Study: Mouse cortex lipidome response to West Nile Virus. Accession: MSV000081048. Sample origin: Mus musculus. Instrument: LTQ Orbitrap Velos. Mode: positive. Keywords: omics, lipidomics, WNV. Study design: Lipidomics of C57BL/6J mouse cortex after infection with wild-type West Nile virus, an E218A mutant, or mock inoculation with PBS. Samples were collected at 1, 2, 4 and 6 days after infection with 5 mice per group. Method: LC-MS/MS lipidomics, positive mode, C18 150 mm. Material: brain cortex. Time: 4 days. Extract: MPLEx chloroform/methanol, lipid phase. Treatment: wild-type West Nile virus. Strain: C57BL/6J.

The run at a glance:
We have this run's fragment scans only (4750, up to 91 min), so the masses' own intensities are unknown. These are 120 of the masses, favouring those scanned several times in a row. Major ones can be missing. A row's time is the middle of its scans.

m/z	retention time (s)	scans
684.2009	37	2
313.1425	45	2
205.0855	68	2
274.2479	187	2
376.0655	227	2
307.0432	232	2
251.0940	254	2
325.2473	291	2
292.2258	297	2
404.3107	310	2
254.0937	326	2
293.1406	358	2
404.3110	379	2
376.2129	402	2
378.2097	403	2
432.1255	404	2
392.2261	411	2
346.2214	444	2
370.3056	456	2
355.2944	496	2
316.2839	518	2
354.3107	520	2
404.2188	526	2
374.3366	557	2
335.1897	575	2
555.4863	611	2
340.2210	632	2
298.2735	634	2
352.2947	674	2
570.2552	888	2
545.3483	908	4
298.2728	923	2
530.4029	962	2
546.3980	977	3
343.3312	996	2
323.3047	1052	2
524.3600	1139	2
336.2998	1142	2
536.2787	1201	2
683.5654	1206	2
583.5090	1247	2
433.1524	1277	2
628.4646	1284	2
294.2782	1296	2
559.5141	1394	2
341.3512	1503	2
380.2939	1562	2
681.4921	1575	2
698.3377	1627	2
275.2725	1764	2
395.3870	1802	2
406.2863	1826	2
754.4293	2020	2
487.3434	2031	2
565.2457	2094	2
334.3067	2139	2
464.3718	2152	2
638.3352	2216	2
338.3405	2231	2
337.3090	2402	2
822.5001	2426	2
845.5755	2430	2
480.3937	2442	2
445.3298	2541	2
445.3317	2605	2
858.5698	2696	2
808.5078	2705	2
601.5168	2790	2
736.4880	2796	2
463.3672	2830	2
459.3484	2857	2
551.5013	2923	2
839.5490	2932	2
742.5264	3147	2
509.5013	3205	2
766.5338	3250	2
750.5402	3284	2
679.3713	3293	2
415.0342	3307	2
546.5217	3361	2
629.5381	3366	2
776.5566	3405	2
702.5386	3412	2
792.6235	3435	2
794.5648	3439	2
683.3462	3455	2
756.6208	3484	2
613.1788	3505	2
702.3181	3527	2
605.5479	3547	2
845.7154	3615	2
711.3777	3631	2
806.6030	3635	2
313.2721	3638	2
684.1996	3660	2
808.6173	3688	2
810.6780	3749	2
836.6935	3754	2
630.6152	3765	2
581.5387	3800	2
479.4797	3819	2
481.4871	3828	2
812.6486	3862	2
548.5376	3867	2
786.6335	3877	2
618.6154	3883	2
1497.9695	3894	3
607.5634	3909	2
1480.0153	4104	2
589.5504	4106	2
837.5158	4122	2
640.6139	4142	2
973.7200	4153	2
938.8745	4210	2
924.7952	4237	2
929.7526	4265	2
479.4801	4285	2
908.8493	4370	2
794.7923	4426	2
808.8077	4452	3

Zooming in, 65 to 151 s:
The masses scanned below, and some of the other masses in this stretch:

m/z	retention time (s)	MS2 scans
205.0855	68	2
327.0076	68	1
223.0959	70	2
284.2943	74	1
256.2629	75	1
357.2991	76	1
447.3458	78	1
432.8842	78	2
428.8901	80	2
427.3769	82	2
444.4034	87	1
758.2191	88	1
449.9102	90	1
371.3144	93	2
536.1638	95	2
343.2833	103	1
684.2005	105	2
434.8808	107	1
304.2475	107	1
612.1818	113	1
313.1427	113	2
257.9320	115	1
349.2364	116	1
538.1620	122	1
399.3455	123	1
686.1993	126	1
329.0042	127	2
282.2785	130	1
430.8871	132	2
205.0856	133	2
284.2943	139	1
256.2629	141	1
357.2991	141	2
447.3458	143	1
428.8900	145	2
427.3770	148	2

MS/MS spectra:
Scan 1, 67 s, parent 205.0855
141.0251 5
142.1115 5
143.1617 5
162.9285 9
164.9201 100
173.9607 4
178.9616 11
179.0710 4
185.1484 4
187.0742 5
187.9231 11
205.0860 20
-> Reads as inorganic or metal-containing ion. Confidence 0.80.

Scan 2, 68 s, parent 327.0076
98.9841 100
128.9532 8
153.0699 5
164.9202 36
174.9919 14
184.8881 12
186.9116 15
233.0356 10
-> Tentative composition C9H19Cl3O4P+.

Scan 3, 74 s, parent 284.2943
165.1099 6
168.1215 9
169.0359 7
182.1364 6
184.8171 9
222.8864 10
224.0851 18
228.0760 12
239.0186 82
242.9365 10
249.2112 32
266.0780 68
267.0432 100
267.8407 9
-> Tentative composition C18H38NO+. Some main peaks are unassigned, so the spectrum may be mixed.

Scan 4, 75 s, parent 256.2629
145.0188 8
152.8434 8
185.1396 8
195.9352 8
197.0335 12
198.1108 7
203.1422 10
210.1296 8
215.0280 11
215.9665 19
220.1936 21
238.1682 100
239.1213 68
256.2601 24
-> Tentative composition C16H34NO+. A better scan would help confirm this. Some main peaks are unassigned, so the spectrum may be mixed.

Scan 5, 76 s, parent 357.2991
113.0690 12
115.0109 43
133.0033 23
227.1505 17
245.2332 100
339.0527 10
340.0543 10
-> Composition C21H41O4+; not identified further. A better scan would help confirm this. Some main peaks are unassigned, so the spectrum may be mixed.

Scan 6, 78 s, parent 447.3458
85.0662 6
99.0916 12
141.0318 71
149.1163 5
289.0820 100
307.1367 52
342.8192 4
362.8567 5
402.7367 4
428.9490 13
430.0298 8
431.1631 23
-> Tentative composition C28H47O4+. A better scan would help confirm this. Some main peaks are unassigned, so the spectrum may be mixed.

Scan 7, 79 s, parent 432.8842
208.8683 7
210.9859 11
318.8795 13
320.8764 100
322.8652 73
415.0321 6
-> Reads as inorganic or metal-containing ion. Confidence 0.65.

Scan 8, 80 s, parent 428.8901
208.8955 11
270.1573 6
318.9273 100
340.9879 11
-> Composition C9H16Cl6O4P+; not identified further. A better scan would help confirm this. Some main peaks are unassigned, so the spectrum may be mixed.

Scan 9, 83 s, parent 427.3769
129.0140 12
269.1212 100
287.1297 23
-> Composition C26H51O4+; not identified further. A better scan would help confirm this. Some main peaks are unassigned, so the spectrum may be mixed.

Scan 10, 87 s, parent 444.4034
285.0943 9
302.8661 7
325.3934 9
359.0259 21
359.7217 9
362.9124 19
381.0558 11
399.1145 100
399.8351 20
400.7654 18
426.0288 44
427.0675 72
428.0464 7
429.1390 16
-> Tentative composition C26H54NO4+. A better scan would help confirm this. Some main peaks are unassigned, so the spectrum may be mixed.

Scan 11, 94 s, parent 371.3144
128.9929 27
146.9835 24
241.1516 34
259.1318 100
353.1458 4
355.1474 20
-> Composition C22H43O4+; not identified further. A better scan would help confirm this. Some main peaks are unassigned, so the spectrum may be mixed.

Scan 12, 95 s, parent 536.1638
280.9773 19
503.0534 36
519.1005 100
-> Reads as siloxane background ion. A better scan would help confirm this. Confidence 0.93.

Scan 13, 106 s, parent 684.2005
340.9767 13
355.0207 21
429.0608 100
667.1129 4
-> Reads as siloxane background ion. A better scan would help confirm this. Confidence 0.93.

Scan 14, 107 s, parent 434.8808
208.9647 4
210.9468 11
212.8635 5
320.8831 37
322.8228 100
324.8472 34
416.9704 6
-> Reads as inorganic or metal-containing ion. Confidence 0.65.

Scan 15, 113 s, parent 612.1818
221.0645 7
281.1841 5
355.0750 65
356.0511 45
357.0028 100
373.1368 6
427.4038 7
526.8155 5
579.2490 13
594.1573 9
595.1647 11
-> Reads as siloxane background ion. A better scan would help confirm this. Confidence 0.93.

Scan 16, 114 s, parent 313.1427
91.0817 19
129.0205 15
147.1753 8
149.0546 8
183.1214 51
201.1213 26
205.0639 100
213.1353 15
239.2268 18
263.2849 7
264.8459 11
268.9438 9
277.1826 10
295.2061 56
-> Tentative composition C19H21O4+. A better scan would help confirm this. Some main peaks are unassigned, so the spectrum may be mixed.

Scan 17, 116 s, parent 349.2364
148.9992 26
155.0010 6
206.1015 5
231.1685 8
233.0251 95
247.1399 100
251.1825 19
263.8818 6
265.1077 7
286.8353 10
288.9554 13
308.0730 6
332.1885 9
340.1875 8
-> Tentative composition C21H33O4+. A better scan would help confirm this. Some main peaks are unassigned, so the spectrum may be mixed.

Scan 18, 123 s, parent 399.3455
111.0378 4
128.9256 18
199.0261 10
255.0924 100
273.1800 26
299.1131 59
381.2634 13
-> Composition C24H47O4+; not identified further. A better scan would help confirm this. Some main peaks are unassigned, so the spectrum may be mixed.

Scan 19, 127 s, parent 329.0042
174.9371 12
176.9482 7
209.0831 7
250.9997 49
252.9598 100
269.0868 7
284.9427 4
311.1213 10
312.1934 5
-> Reads as inorganic or metal-containing ion. A better scan would help confirm this. Confidence 0.78.

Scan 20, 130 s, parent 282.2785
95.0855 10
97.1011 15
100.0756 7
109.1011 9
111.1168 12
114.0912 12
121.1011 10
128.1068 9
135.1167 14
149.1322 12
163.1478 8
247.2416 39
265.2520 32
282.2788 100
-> A weak lead: FA 18:1 amide, C18H35NO, [M+H]+. Confidence 0.50.
Fragment ions: 95.0855 C7H11+; 97.1011 C7H13+; 100.0756 C5H10NO+; 109.1011 C8H13+; 111.1168 C8H15+; 114.0912 C6H12NO+; 121.1011 C9H13+; 128.1068 C7H14NO+; 135.1167 C10H15+; 149.1322 C11H17+; 247.2416 C18H31+; 265.2520 C18H33O+; 282.2788 precursor

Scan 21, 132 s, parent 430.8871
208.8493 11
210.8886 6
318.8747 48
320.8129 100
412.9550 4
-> Reads as inorganic or metal-containing ion. Confidence 0.65.

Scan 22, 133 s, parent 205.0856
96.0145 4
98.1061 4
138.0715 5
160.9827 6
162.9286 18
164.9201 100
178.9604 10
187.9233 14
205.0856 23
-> Reads as inorganic or metal-containing ion. Confidence 0.80.

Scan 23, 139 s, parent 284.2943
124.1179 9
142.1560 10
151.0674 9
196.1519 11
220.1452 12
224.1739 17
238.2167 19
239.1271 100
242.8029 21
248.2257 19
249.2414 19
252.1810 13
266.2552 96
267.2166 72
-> Tentative composition C18H38NO+. Some main peaks are unassigned, so the spectrum may be mixed.

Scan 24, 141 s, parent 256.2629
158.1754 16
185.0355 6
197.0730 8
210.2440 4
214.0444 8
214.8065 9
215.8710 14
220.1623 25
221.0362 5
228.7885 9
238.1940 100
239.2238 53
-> Tentative composition C16H34NO+. Some main peaks are unassigned, so the spectrum may be mixed.

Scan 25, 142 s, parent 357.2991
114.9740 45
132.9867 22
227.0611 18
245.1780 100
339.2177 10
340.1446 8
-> Composition C21H41O4+; not identified further. A better scan would help confirm this. Some main peaks are unassigned, so the spectrum may be mixed.

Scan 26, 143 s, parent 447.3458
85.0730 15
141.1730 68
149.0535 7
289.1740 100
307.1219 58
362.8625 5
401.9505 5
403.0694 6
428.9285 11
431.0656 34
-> Tentative composition C28H47O4+. Some main peaks are unassigned, so the spectrum may be mixed.

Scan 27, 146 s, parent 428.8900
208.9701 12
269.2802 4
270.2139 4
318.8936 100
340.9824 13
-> Reads as inorganic or metal-containing ion. Confidence 0.65.

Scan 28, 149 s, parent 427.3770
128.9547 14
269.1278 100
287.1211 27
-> Composition C26H51O4+; not identified further. A better scan would help confirm this. Some main peaks are unassigned, so the spectrum may be mixed.

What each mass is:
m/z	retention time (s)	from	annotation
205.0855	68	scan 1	probably an inorganic or metal-containing ion
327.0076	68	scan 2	tentatively C9H19Cl3O4P+
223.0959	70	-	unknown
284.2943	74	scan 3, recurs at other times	tentatively C18H38NO+ (the spectrum may be mixed) (perhaps background, or a peak's tail)
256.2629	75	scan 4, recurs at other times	tentatively C16H34NO+ (the spectrum may be mixed) (perhaps background, or a peak's tail)
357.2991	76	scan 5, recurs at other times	probably C21H41O4+ (the spectrum may be mixed) (perhaps background, or a peak's tail)
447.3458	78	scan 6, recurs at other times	tentatively C28H47O4+ (the spectrum may be mixed) (perhaps background, or a peak's tail)
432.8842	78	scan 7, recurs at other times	probably an inorganic or metal-containing ion (perhaps background, or a peak's tail)
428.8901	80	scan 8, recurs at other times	probably C9H16Cl6O4P+ (the spectrum may be mixed) (perhaps background, or a peak's tail)
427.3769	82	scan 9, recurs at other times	probably C26H51O4+ (the spectrum may be mixed) (perhaps background, or a peak's tail)
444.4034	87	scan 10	tentatively C26H54NO4+ (the spectrum may be mixed)
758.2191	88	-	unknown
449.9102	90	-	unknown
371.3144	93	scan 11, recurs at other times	probably C22H43O4+ (the spectrum may be mixed) (perhaps background, or a peak's tail)
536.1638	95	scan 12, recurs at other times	probably a siloxane background ion (perhaps background, or a peak's tail)
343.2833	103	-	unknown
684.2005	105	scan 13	probably a siloxane background ion
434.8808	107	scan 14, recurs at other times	probably an inorganic or metal-containing ion (perhaps background, or a peak's tail)
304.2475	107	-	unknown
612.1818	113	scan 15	probably a siloxane background ion
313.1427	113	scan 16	tentatively C19H21O4+ (the spectrum may be mixed)
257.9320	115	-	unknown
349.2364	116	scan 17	tentatively C21H33O4+ (the spectrum may be mixed)
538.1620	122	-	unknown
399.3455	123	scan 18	probably C24H47O4+ (the spectrum may be mixed)
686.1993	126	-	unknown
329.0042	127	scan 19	probably an inorganic or metal-containing ion
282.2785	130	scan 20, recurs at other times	tentatively FA 18:1 amide, C18H35NO [M+H]+, usually a lab contaminant (perhaps background, or a peak's tail)
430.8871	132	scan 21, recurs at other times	probably an inorganic or metal-containing ion (perhaps background, or a peak's tail)
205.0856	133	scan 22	probably an inorganic or metal-containing ion
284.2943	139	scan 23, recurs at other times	tentatively C18H38NO+ (the spectrum may be mixed) (perhaps background, or a peak's tail)
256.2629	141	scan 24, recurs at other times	tentatively C16H34NO+ (the spectrum may be mixed) (perhaps background, or a peak's tail)
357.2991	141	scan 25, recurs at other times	probably C21H41O4+ (the spectrum may be mixed) (perhaps background, or a peak's tail)
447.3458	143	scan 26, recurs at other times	tentatively C28H47O4+ (the spectrum may be mixed) (perhaps background, or a peak's tail)
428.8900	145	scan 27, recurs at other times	probably an inorganic or metal-containing ion (perhaps background, or a peak's tail)
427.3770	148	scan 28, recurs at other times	probably C26H51O4+ (the spectrum may be mixed) (perhaps background, or a peak's tail)